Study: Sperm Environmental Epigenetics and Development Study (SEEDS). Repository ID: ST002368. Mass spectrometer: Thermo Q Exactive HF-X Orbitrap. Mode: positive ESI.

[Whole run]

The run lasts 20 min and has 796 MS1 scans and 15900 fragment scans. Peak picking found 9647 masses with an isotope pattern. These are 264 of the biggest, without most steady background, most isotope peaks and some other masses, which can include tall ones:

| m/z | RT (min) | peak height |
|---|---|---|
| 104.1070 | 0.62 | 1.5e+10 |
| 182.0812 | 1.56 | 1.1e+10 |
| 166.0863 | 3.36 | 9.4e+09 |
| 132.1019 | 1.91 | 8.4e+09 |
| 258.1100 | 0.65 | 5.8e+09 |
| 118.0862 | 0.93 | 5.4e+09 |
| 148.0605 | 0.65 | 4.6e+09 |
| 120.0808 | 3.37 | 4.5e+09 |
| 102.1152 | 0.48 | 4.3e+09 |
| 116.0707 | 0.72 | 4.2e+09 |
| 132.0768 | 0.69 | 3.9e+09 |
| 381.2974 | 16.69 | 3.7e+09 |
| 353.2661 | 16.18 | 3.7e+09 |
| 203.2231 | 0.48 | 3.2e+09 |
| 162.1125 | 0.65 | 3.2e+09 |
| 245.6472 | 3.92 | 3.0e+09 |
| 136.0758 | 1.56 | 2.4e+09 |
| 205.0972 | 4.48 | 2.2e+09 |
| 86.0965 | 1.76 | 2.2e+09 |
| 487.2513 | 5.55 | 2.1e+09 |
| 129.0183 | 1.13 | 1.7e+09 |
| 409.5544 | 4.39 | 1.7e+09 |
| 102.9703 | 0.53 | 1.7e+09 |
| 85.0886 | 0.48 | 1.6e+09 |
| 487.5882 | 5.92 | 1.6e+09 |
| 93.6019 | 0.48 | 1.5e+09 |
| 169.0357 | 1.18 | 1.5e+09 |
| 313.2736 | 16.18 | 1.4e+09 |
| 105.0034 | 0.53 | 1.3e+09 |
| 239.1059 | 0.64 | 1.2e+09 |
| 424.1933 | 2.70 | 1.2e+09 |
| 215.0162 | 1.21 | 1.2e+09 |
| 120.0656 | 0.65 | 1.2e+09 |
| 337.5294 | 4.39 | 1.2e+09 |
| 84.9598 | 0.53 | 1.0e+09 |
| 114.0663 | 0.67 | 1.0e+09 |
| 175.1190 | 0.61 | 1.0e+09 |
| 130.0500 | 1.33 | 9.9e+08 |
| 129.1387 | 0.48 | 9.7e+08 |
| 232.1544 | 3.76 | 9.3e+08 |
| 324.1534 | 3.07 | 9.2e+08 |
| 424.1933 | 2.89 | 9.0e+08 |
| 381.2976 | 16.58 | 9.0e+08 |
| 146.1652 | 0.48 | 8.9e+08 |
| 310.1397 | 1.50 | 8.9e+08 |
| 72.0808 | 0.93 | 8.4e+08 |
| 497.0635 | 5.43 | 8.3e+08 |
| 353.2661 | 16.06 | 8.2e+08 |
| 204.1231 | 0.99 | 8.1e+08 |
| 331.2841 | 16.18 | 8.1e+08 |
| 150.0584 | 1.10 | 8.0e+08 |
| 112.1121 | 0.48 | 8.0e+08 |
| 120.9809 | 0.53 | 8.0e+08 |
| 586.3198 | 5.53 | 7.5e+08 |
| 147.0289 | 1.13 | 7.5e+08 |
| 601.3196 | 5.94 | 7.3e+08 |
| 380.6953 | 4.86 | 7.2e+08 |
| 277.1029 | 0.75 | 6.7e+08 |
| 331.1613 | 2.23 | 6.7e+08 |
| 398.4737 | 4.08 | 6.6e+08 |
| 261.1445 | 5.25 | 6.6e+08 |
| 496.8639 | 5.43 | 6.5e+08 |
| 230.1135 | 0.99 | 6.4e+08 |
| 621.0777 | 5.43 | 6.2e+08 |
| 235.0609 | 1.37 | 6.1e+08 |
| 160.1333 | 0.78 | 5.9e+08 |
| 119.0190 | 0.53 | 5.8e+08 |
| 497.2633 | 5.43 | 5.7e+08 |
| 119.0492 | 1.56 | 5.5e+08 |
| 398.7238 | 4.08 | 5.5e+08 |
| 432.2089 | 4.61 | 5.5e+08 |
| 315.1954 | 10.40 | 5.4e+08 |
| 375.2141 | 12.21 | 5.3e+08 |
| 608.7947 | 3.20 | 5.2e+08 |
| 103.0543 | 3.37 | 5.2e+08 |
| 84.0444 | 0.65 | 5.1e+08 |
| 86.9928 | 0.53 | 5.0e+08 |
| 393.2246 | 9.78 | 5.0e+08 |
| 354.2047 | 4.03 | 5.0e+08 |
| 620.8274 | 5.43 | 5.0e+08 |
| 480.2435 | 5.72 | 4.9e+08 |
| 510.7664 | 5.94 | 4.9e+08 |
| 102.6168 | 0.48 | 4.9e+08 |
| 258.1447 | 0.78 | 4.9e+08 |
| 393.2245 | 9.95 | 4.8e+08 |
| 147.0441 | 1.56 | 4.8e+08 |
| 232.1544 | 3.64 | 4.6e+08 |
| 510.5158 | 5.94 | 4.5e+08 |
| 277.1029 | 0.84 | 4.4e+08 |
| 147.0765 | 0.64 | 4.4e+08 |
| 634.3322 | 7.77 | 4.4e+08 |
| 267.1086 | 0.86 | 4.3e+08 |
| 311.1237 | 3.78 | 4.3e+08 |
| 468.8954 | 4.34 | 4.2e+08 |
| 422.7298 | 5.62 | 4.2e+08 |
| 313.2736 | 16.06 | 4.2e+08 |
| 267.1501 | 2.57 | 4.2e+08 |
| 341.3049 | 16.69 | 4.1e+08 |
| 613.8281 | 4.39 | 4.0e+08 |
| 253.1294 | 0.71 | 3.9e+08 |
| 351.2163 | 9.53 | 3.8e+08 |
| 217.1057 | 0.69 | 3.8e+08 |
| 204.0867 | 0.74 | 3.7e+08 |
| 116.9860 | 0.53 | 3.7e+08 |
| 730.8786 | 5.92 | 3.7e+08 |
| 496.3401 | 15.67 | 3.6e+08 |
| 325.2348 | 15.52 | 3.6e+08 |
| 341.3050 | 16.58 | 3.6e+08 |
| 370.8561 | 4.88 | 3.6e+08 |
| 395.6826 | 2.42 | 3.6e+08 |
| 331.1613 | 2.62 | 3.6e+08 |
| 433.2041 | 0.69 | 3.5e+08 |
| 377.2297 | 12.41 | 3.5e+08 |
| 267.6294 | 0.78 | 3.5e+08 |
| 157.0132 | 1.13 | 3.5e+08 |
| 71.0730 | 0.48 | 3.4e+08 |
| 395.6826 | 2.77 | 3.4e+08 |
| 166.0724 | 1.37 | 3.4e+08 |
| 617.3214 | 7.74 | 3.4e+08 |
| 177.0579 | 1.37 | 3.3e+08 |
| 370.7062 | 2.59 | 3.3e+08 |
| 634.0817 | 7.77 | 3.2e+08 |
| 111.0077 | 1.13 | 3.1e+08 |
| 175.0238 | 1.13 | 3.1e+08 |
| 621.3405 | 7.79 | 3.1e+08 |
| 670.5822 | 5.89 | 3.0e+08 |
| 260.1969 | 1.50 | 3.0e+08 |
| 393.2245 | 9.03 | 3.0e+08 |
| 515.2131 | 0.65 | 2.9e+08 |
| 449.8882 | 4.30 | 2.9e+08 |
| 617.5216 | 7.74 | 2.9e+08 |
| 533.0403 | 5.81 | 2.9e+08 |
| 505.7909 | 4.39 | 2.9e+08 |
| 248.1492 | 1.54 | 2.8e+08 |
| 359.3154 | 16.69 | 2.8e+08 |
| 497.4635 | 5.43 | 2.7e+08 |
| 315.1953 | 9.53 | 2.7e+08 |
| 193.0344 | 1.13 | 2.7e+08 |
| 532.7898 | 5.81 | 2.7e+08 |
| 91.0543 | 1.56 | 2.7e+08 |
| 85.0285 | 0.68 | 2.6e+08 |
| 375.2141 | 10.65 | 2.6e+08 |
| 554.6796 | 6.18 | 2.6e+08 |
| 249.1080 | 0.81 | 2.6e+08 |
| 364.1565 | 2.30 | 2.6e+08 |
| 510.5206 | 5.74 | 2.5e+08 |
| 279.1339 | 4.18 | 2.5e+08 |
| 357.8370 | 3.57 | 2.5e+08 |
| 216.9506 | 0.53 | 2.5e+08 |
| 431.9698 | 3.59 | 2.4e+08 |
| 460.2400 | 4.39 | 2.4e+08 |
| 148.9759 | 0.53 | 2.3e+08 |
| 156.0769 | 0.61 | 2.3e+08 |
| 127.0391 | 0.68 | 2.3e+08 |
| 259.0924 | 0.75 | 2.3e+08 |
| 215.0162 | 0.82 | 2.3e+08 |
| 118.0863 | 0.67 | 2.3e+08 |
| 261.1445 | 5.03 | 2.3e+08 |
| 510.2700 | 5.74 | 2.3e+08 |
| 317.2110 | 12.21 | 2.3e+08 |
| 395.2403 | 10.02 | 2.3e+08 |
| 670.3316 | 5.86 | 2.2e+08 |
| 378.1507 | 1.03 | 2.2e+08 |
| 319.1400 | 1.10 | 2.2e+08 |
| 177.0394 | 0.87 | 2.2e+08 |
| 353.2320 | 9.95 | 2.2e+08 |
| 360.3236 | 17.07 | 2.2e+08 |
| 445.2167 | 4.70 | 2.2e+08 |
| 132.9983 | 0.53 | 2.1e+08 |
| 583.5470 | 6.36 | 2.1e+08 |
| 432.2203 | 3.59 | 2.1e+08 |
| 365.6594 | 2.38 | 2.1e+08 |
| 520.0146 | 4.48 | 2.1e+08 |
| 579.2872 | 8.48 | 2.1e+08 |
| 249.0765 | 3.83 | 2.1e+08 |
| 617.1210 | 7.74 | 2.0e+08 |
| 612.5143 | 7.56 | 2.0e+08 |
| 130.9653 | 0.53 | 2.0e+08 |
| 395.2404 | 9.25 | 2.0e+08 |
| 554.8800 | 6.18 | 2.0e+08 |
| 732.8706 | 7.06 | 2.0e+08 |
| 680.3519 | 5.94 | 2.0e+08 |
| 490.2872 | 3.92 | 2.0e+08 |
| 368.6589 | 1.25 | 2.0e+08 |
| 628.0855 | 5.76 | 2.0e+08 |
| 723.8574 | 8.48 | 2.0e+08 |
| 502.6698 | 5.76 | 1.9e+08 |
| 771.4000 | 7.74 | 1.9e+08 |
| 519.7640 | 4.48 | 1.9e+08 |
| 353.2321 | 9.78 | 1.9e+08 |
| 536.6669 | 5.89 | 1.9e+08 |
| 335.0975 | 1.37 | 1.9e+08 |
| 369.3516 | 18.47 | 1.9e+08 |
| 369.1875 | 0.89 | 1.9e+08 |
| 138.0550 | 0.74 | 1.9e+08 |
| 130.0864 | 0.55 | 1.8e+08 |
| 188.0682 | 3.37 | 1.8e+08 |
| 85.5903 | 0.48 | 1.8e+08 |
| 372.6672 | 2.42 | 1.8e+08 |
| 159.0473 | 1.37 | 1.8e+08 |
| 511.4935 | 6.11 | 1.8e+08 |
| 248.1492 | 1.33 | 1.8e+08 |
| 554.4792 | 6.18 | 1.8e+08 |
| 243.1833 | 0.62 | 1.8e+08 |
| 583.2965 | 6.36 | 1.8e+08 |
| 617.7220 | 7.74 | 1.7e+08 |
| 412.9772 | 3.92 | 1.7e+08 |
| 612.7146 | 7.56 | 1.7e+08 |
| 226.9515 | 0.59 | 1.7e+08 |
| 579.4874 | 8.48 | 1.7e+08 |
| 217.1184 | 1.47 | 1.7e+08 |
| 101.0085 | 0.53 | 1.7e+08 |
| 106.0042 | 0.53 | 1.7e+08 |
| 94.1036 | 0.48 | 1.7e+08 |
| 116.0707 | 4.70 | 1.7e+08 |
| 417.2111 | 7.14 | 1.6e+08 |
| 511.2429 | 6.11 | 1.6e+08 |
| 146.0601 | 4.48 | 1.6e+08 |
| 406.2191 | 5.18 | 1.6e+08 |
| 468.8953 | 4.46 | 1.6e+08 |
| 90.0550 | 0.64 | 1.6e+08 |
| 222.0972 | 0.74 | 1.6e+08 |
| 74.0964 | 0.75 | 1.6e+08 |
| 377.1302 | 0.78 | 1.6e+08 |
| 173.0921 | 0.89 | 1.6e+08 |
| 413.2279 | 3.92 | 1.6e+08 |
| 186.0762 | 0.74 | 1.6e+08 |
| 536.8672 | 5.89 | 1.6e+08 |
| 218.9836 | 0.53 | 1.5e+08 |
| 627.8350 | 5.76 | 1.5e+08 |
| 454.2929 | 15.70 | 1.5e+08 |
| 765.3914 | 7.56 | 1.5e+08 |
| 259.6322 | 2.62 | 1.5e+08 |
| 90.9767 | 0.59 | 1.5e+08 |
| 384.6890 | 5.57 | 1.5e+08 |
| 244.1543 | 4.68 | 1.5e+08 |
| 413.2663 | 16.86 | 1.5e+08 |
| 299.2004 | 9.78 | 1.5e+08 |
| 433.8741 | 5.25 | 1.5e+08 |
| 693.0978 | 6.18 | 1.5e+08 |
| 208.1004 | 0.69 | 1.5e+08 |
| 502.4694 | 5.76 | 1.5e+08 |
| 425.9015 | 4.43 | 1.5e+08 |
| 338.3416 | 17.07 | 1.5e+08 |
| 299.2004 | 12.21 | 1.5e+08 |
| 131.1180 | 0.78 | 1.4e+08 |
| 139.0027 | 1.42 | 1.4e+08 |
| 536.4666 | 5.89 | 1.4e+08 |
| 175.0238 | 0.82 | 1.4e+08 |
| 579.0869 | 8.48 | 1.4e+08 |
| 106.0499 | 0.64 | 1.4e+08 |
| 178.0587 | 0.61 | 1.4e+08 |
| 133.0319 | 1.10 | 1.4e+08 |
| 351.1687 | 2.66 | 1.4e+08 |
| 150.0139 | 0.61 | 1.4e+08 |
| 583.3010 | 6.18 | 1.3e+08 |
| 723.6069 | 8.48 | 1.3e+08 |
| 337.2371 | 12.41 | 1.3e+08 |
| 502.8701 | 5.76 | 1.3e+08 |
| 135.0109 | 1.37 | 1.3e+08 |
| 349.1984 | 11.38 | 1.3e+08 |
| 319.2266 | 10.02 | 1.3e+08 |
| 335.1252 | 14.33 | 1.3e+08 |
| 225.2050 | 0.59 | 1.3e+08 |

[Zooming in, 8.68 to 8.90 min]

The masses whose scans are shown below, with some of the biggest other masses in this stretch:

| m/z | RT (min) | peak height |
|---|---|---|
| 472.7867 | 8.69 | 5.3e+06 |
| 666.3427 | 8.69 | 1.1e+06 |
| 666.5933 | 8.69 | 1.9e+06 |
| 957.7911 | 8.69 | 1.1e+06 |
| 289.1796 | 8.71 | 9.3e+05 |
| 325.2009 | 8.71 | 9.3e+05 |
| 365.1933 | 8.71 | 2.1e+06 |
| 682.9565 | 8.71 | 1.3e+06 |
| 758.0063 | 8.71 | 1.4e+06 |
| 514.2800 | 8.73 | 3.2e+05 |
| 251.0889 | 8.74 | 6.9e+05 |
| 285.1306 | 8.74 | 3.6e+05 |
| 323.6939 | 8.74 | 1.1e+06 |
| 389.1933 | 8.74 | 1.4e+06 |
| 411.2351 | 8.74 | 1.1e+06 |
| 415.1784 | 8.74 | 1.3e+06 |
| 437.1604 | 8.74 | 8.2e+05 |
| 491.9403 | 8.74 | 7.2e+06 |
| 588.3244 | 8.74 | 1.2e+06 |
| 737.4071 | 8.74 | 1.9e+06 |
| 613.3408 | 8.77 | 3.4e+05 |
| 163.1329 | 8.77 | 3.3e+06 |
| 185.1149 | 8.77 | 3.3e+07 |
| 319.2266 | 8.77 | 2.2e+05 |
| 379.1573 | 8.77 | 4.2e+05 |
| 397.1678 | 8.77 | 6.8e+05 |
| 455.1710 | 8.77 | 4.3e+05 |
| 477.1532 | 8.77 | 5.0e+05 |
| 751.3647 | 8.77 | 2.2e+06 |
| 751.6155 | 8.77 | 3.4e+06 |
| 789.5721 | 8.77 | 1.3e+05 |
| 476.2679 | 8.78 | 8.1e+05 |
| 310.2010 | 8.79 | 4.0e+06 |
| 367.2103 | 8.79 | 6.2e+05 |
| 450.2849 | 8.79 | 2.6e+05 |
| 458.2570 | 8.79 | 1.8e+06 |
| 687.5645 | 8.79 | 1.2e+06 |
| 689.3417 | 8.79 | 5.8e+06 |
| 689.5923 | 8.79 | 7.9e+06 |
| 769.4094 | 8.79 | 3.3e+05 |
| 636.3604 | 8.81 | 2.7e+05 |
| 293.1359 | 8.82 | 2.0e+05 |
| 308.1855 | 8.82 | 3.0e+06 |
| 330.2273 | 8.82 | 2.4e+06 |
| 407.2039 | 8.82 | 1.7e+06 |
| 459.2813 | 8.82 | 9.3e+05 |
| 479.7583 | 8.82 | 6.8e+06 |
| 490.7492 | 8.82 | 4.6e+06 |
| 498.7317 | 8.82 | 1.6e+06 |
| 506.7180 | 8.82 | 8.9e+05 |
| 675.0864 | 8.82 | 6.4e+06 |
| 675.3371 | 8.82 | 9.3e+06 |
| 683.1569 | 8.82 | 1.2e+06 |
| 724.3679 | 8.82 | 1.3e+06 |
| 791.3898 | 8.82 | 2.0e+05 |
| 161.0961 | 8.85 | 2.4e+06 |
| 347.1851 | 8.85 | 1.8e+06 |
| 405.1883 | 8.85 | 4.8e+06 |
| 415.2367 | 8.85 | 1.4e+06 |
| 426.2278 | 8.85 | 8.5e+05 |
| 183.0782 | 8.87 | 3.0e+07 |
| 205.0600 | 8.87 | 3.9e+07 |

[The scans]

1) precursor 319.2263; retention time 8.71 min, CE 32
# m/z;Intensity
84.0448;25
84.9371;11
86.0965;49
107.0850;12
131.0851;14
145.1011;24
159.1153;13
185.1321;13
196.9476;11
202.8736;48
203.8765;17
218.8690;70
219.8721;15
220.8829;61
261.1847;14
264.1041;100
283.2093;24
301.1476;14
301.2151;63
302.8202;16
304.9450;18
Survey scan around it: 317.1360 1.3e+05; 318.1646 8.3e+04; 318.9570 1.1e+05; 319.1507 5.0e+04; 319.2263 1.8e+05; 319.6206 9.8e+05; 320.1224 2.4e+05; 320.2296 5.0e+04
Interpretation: Neutral losses: H2O to 301.2151. Fragments with one fitting formula: 145.1011 C11H13+, 131.0851 C10H11+, 86.0965 C5H12N+, 84.0448 C4H6NO+. Often a marker: 86.0965 (leucine or isoleucine immonium), 84.0448 (glutamate or glutamine fragment); isomers are possible. No confident formula. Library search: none. The spectrum may be mixed.

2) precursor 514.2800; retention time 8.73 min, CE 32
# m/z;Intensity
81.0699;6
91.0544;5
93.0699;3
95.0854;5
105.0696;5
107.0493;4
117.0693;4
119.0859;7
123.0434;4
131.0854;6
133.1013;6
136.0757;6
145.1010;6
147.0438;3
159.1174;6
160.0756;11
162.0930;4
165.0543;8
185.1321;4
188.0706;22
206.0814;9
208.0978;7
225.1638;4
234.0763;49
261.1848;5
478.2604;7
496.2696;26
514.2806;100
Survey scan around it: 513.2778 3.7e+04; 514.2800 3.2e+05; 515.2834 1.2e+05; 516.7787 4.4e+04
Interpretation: Best ion formula, uncertain: C29H40NO7+. Estimated probability 0.77.
Annotated peaks:
81.0699 C6H9+
91.0544 C7H7+
93.0699 C7H9+
95.0854 C7H11+
105.0696 C8H9+
107.0493 C7H7O+
117.0693 C9H9+
119.0859 C9H11+
123.0434 C7H7O2+
131.0854 C10H11+
133.1013 C10H13+
136.0757 C8H10NO+
145.1010 C11H13+
147.0438 C9H7O2+
159.1174 C12H15+
160.0756 C10H10NO+
165.0543 C9H9O3+
185.1321 C14H17+
188.0706 C11H10NO2+
206.0814 C11H12NO3+
208.0978 C11H14NO3+
225.1638 C17H21+
234.0763 C12H12NO4+
261.1848 C17H25O2+
478.2604 C29H36NO5+
496.2696 C29H38NO6+
514.2806 precursor

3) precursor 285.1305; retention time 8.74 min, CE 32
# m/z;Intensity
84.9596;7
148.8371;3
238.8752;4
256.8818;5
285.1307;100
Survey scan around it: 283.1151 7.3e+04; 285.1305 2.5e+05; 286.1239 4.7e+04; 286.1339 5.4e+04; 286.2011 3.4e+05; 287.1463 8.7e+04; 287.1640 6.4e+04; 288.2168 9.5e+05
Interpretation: Ion formula C12H22NaO6+; adduct and structure open. This ion alone may not settle the call.

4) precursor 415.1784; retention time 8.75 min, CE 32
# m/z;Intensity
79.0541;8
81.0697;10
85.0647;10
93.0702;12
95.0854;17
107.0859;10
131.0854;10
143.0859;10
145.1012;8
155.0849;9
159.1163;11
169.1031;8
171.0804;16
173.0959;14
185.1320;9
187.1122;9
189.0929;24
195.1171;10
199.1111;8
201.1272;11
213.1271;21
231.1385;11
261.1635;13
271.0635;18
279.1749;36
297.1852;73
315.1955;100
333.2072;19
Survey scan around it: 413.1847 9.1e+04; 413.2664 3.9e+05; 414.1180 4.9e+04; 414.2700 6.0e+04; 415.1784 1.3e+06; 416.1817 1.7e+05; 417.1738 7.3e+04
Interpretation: C20H31O7S+; most likely C20H30O7S as [M+H]+. No structure assigned. This ion alone may not settle the call. Estimated probability 0.90.
Annotated peaks:
79.0541 C6H7+
81.0697 C6H9+
85.0647 C5H9O+
93.0702 C7H9+
95.0854 C7H11+
107.0859 C8H11+
131.0854 C10H11+
143.0859 C11H11+
145.1012 C11H13+
155.0849 C12H11+
159.1163 C12H15+
171.0804 C12H11O+
173.0959 C12H13O+
185.1320 C14H17+
187.1122 C13H15O+
195.1171 C15H15+
199.1111 C14H15O+
201.1272 C14H17O+
213.1271 C15H17O+
231.1385 C15H19O2+
271.0635 C12H15O5S+
315.1955 C20H27O3+
333.2072 C20H29O4+

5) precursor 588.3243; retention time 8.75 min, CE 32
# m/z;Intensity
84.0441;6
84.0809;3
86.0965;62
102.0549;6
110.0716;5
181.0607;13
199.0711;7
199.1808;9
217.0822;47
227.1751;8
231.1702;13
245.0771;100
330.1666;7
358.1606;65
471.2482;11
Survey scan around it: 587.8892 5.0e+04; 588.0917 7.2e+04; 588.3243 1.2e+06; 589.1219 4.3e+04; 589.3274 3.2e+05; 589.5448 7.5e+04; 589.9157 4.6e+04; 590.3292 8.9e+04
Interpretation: C26H46N5O10+; most likely C26H45N5O10 as [M+H]+. No structure assigned. Estimated probability 0.99.
Annotated peaks:
84.0441 C4H6NO+
86.0965 C5H12N+
102.0549 C4H8NO2+
110.0716 C5H8N3+
181.0607 C8H9N2O3+
199.0711 C8H11N2O4+
199.1808 C11H23N2O+
217.0822 C8H13N2O5+
227.1751 C12H23N2O2+
231.1702 C11H23N2O3+
245.0771 C9H13N2O6+
330.1666 C14H24N3O6+
358.1606 C15H24N3O7+

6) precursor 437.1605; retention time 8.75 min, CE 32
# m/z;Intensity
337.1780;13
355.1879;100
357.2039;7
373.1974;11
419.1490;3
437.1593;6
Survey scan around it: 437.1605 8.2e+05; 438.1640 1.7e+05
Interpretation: Appears at about the same time as scan 4, and together they fit one molecule, C20H30O7S, as [M+H]+ there and [M+Na]+ here. That would make the ion C20H30NaO7S+.
Annotated peaks:
355.1879 C20H28NaO4+
357.2039 C20H30NaO4+
437.1593 precursor

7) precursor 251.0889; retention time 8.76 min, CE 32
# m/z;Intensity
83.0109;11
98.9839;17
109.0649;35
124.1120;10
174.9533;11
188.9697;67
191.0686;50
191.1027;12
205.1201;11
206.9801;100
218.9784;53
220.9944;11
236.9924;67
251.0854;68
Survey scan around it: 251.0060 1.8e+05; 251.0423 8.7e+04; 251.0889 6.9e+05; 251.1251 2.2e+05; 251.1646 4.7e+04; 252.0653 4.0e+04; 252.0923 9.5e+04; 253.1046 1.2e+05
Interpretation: Neutral losses: C2H4O2 to 191.0686. Fragments with one fitting formula: 109.0649 C7H9O+. No confident formula. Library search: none.

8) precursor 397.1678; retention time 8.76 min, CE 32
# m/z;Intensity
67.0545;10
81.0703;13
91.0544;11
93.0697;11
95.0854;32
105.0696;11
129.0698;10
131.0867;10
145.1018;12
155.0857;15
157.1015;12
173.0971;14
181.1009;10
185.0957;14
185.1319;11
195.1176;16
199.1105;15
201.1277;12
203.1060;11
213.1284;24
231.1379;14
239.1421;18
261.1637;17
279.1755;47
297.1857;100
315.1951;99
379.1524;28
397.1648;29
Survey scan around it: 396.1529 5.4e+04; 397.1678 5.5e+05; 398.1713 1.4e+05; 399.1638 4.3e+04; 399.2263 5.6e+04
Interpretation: Fragments with one fitting formula: 157.1015 C12H13+, 155.0857 C12H11+, 145.1018 C11H13+, 129.0698 C10H9+, 105.0696 C8H9+, 95.0854 C7H11+, 93.0697 C7H9+, 91.0544 C7H7+, 81.0703 C6H9+, 67.0545 C5H7+. No confident formula. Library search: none.

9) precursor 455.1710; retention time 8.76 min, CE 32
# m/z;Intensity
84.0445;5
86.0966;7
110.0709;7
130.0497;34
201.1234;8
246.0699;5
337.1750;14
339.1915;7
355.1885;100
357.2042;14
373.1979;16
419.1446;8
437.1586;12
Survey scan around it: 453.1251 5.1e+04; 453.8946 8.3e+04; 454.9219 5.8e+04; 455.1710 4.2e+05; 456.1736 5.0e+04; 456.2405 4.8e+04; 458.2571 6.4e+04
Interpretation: Best ion formula, uncertain: C20H32NaO8S+. This ion alone may not settle the call. Estimated probability 0.70.
Annotated peaks:
357.2042 C20H30NaO4+
373.1979 C20H30NaO5+

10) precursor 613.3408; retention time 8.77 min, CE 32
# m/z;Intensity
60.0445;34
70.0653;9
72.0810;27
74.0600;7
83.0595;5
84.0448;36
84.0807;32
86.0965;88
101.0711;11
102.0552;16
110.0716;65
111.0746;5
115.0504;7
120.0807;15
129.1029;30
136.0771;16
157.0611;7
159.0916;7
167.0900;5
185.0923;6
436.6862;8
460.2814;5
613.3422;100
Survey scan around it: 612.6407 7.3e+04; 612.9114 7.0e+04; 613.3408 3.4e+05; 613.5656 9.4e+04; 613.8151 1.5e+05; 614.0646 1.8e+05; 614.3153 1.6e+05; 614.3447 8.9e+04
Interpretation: Fragments with one fitting formula: 159.0916 C10H11N2+, 157.0611 C6H9N2O3+, 129.1029 C6H13N2O+, 120.0807 C8H10N+, 115.0504 C4H7N2O2+, 110.0716 C5H8N3+, 102.0552 C4H8NO2+, 101.0711 C4H9N2O+, 86.0965 C5H12N+, 84.0807 C5H10N+, 84.0448 C4H6NO+, 74.0600 C3H8NO+, 72.0810 C4H10N+, 70.0653 C4H8N+, 60.0445 C2H6NO+. Often a marker: 120.0807 (phenylalanine immonium), 110.0716 (histidine immonium), 86.0965 (leucine or isoleucine immonium); isomers are possible. Formula candidates: C24H49N6O12+, score 0.11. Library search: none. The spectrum may be mixed.

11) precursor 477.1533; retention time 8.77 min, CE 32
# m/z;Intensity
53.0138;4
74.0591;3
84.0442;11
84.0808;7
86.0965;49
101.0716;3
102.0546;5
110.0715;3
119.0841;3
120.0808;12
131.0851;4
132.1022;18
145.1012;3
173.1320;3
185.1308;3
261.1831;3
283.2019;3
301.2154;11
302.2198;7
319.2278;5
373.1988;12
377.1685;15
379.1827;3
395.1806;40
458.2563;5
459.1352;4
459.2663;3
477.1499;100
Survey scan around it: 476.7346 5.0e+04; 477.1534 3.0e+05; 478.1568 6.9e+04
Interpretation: Fragments with one fitting formula: 173.1320 C13H17+, 145.1012 C11H13+, 132.1022 C6H14NO2+, 131.0851 C10H11+, 120.0808 C8H10N+, 110.0715 C5H8N3+, 102.0546 C4H8NO2+, 101.0716 C4H9N2O+, 86.0965 C5H12N+, 84.0808 C5H10N+, 84.0442 C4H6NO+, 53.0138 C2HN2+. Often a marker: 120.0808 (phenylalanine immonium), 86.0965 (leucine or isoleucine immonium), 84.0442 (glutamate or glutamine fragment); isomers are possible. No confident formula. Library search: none.

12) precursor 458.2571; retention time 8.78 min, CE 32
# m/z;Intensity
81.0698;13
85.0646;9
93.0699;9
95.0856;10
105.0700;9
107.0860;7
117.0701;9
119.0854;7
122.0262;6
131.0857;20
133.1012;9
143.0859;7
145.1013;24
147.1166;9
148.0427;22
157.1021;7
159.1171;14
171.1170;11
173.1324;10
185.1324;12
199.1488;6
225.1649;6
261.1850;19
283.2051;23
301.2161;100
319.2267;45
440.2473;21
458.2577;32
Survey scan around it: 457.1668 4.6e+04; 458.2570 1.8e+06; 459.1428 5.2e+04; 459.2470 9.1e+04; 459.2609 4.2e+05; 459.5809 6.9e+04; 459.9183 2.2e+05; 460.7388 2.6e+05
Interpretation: Ion formula C23H40NO6S+; adduct and structure open. Estimated probability 0.99.
Annotated peaks:
81.0698 C6H9+
85.0646 C5H9O+
93.0699 C7H9+
95.0856 C7H11+
105.0700 C8H9+
107.0860 C8H11+
117.0701 C9H9+
119.0854 C9H11+
122.0262 C3H8NO2S+
131.0857 C10H11+
133.1012 C10H13+
143.0859 C11H11+
145.1013 C11H13+
147.1166 C11H15+
148.0427 C5H10NO2S+
157.1021 C12H13+
159.1171 C12H15+
171.1170 C13H15+
173.1324 C13H17+
185.1324 C14H17+
199.1488 C15H19+
225.1649 C17H21+
261.1850 C17H25O2+
283.2051 C20H27O+
301.2161 C20H29O2+
319.2267 C20H31O3+
440.2473 C23H38NO5S+
458.2577 precursor

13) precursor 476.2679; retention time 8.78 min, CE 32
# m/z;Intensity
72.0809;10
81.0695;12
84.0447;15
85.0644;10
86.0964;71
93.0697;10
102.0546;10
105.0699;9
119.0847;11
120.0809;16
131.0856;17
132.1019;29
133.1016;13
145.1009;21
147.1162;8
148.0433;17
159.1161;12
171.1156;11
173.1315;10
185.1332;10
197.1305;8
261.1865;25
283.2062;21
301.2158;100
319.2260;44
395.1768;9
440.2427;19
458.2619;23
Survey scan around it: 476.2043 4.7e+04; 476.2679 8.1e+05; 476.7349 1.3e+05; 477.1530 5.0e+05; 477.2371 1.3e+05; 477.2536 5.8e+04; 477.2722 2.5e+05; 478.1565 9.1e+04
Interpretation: Best ion formula, uncertain: C23H42NO7S+. This ion alone may not settle the call. Estimated probability 0.71.
Annotated peaks:
72.0809 C4H10N+
81.0695 C6H9+
84.0447 C4H6NO+
85.0644 C5H9O+
86.0964 C5H12N+
93.0697 C7H9+
102.0546 C4H8NO2+
105.0699 C8H9+
119.0847 C9H11+
120.0809 C8H10N+
131.0856 C10H11+
132.1019 C6H14NO2+
133.1016 C10H13+
145.1009 C11H13+
147.1162 C11H15+
148.0433 C5H10NO2S+
159.1161 C12H15+
185.1332 C14H17+
283.2062 C20H27O+
301.2158 C20H29O2+
319.2260 C20H31O3+

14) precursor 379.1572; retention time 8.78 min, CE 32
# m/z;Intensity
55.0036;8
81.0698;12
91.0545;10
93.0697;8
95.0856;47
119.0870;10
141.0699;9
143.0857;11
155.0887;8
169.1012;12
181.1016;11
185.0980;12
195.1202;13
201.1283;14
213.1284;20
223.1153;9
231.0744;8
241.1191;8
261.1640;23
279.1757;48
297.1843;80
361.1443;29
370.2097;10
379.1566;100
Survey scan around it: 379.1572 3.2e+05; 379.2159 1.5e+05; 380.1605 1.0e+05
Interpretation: Fragments with one fitting formula: 169.1012 C13H13+, 143.0857 C11H11+, 141.0699 C11H9+, 95.0856 C7H11+, 93.0697 C7H9+, 91.0545 C7H7+, 81.0698 C6H9+. No confident formula. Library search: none.

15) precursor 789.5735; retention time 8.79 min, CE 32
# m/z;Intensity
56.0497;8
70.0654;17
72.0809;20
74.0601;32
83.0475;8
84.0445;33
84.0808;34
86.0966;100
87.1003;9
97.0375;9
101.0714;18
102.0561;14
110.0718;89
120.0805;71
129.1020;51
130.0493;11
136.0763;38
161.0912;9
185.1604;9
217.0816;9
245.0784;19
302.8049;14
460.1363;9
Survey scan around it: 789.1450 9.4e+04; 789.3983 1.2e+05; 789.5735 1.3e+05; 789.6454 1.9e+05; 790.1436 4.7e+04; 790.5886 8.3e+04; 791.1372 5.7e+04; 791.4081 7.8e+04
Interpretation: Fragments with one fitting formula: 136.0763 C8H10NO+, 129.1020 C6H13N2O+, 120.0805 C8H10N+, 101.0714 C4H9N2O+, 86.0966 C5H12N+, 84.0808 C5H10N+, 84.0445 C4H6NO+, 74.0601 C3H8NO+, 72.0809 C4H10N+, 70.0654 C4H8N+, 56.0497 C3H6N+. Often a marker: 136.0763 (tyrosine immonium), 120.0805 (phenylalanine immonium), 86.0966 (leucine or isoleucine immonium); isomers are possible. No confident formula. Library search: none. The spectrum may be mixed.

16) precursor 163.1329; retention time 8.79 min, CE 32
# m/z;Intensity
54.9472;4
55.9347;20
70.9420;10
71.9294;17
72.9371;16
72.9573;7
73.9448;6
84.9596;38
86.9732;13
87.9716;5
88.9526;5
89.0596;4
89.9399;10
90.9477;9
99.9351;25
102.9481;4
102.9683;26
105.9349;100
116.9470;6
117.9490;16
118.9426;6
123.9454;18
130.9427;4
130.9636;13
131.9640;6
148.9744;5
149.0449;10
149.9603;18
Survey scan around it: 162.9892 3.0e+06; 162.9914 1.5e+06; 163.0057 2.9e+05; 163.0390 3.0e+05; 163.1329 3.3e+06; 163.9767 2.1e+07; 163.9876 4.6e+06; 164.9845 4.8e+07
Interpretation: Likely inorganic or metal-containing ion. Estimated probability 0.80. The spectrum may be mixed.

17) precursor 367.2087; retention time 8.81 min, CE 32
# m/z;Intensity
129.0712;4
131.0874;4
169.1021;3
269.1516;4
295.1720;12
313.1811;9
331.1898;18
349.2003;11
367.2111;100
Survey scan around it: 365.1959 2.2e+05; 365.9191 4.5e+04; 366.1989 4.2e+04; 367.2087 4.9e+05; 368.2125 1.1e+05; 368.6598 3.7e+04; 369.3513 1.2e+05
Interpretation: Best ion formula, uncertain: C18H32NaO6+.

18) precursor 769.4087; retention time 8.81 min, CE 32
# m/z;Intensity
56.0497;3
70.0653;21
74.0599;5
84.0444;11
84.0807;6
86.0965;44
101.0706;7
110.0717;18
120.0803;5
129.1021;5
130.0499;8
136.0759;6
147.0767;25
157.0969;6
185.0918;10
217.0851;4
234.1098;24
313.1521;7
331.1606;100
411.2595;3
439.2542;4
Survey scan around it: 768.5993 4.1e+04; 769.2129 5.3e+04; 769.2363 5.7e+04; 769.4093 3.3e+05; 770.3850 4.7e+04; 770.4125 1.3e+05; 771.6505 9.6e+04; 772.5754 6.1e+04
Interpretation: Fragments with one fitting formula: 157.0969 C7H13N2O2+, 147.0767 C5H11N2O3+, 136.0759 C8H10NO+, 130.0499 C5H8NO3+, 129.1021 C6H13N2O+, 120.0803 C8H10N+, 110.0717 C5H8N3+, 101.0706 C4H9N2O+, 86.0965 C5H12N+, 84.0807 C5H10N+, 84.0444 C4H6NO+, 70.0653 C4H8N+. Often a marker: 110.0717 (histidine immonium), 86.0965 (leucine or isoleucine immonium), 70.0653 (proline immonium); isomers are possible. No confident formula. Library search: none.

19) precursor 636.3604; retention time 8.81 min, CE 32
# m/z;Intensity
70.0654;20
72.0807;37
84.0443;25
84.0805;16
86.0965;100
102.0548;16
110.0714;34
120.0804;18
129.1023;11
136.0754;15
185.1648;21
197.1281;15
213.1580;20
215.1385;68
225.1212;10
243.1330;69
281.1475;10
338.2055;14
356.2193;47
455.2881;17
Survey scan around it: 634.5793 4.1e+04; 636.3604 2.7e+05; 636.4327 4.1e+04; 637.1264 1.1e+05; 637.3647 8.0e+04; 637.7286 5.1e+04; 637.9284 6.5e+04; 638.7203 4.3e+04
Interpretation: C31H50N5O9+; most likely C31H49N5O9 as [M+H]+. No structure assigned. Estimated probability 0.71.
Annotated peaks:
70.0654 C4H8N+
72.0807 C4H10N+
84.0443 C4H6NO+
84.0805 C5H10N+
86.0965 C5H12N+
102.0548 C4H8NO2+
110.0714 C5H8N3+
120.0804 C8H10N+
129.1023 C6H13N2O+
136.0754 C8H10NO+
185.1648 C10H21N2O+
197.1281 C10H17N2O2+
215.1385 C10H19N2O3+
243.1330 C9H17N5O3+•
356.2193 C17H30N3O5+
Ranked candidates for C31H49N5O9 [M+H]+:
CCC(C)C(NC(=O)C(CCC(=O)O)NC(=O)C(N)C(C)C)C(=O)NC(CC(C)C)C(=O)NC(Cc1ccc(O)cc1)C(=O)O, p=0.03
CC(C)CC(NC(=O)C(N)CCC(=O)O)C(=O)NC(C(=O)NC(CC(C)C)C(=O)NC(Cc1ccc(O)cc1)C(=O)O)C(C)C (in silico), p=0.03
CC(C)CC(N)C(=O)NC(C(=O)NC(CC(C)C)C(=O)NC(CCC(=O)O)C(=O)NC(Cc1ccc(O)cc1)C(=O)O)C(C)C (in silico), p=0.03
CCC(C)C(NC(=O)C(N)C(C)C)C(=O)NC(C(=O)NC(CCC(=O)O)C(=O)NC(Cc1ccc(O)cc1)C(=O)O)C(C)CC (in silico), p=0.03
none of these, p=0.88

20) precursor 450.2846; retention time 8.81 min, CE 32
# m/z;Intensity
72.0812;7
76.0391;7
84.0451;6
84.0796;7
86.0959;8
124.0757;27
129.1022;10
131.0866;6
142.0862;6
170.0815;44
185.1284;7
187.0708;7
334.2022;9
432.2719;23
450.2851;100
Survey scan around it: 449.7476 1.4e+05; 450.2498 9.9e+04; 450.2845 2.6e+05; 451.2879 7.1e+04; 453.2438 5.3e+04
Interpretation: Best ion formula, uncertain: C25H40NO6+. A better scan would help confirm this. Estimated probability 0.82.
Annotated peaks:
72.0812 C4H10N+
76.0391 C2H6NO2+
84.0451 C4H6NO+
86.0959 C5H12N+
124.0757 C7H10NO+
131.0866 C10H11+
142.0862 C7H12NO2+
170.0815 C8H12NO3+
334.2022 C19H28NO4+
450.2851 precursor

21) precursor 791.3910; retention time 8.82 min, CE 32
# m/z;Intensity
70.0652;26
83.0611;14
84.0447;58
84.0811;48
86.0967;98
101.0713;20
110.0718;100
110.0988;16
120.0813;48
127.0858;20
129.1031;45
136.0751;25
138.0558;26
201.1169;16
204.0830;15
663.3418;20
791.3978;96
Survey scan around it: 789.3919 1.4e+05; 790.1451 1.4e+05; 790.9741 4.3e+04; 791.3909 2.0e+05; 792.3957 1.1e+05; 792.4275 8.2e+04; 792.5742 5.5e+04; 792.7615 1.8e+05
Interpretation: Fragments with one fitting formula: 120.0813 C8H10N+, 110.0718 C5H8N3+, 101.0713 C4H9N2O+, 86.0967 C5H12N+, 84.0811 C5H10N+, 84.0447 C4H6NO+, 70.0652 C4H8N+. Often a marker: 120.0813 (phenylalanine immonium), 110.0718 (histidine immonium), 86.0967 (leucine or isoleucine immonium); isomers are possible. No confident formula. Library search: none.

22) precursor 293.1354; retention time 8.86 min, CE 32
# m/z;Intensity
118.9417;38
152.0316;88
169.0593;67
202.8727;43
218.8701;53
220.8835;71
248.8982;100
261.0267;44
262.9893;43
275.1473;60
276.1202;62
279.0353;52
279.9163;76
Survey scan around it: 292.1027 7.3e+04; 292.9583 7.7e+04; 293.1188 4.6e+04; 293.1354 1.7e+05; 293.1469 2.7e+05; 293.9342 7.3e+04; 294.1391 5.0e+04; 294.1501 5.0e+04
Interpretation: Likely inorganic or metal-containing ion. A better scan would help confirm this. Estimated probability 0.78. The spectrum may be mixed.

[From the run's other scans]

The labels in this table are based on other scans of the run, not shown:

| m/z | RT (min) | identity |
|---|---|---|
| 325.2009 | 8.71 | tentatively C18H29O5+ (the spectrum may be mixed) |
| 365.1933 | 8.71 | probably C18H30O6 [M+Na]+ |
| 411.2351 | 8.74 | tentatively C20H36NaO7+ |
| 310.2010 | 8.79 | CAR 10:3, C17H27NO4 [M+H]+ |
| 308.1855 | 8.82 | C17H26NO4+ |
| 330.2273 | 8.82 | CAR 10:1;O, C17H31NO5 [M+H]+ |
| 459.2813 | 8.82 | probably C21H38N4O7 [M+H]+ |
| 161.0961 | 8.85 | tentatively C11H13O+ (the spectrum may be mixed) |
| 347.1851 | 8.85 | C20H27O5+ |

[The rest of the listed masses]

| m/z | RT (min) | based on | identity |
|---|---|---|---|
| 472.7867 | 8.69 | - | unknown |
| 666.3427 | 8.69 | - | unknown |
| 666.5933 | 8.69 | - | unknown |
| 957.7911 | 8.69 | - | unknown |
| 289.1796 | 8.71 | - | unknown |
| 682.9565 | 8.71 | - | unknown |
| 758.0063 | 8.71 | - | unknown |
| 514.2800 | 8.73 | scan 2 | tentatively C29H40NO7+ |
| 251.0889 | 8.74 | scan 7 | unknown |
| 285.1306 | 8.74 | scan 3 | probably C12H22NaO6+ |
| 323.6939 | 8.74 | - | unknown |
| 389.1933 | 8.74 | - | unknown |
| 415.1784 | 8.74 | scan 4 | probably C20H30O7S [M+H]+ |
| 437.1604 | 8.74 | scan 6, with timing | probably [M+Na]+ of the molecule that gives 415.1784 (C20H30O7S) |
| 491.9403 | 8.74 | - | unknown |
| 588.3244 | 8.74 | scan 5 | probably C26H45N5O10 [M+H]+ |
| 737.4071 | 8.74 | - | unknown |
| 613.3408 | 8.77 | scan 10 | unknown |
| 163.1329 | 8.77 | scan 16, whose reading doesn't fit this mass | unknown |
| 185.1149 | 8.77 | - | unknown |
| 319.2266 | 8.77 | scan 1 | unknown |
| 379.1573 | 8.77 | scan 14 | unknown |
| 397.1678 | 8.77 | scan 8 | unknown |
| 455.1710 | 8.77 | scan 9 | tentatively C20H32NaO8S+ |
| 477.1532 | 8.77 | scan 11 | unknown |
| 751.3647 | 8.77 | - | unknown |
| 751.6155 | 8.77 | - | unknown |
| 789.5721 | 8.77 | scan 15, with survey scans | probably an isotope peak of 788.9031 |
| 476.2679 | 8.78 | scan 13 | tentatively C23H42NO7S+ |
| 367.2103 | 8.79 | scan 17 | tentatively C18H32NaO6+ |
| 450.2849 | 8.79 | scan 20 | tentatively C25H40NO6+ |
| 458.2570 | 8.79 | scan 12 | C23H40NO6S+ |
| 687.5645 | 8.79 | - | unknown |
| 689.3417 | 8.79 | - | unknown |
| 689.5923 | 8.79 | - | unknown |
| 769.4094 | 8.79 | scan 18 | unknown |
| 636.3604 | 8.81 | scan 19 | probably C31H49N5O9 [M+H]+ |
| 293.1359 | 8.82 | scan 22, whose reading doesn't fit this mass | unknown |
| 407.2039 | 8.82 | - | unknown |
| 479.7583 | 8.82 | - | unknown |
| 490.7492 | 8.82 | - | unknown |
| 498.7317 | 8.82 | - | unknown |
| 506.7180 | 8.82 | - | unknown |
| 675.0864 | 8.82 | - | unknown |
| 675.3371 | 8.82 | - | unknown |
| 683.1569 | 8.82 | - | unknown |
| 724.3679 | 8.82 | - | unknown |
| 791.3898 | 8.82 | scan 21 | unknown |
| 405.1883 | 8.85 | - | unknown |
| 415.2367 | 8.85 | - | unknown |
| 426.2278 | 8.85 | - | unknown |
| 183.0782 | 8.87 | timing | probably [M+Na]+ of the molecule that gives 161.0961 (tentatively C11H12O) |
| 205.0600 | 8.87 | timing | probably [M+2Na-H]+ of the molecule that gives 161.0961 (tentatively C11H12O) |

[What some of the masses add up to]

- At 8.74 min, 2 masses probably come from one molecule, C20H30O7S: 415.1784 [M+H]+ and 437.1604 [M+Na]+.
- At 8.85 min, 3 masses probably come from one molecule, C11H12O: 161.0961 [M+H]+, 183.0782 [M+Na]+ and 205.0600 [M+2Na-H]+.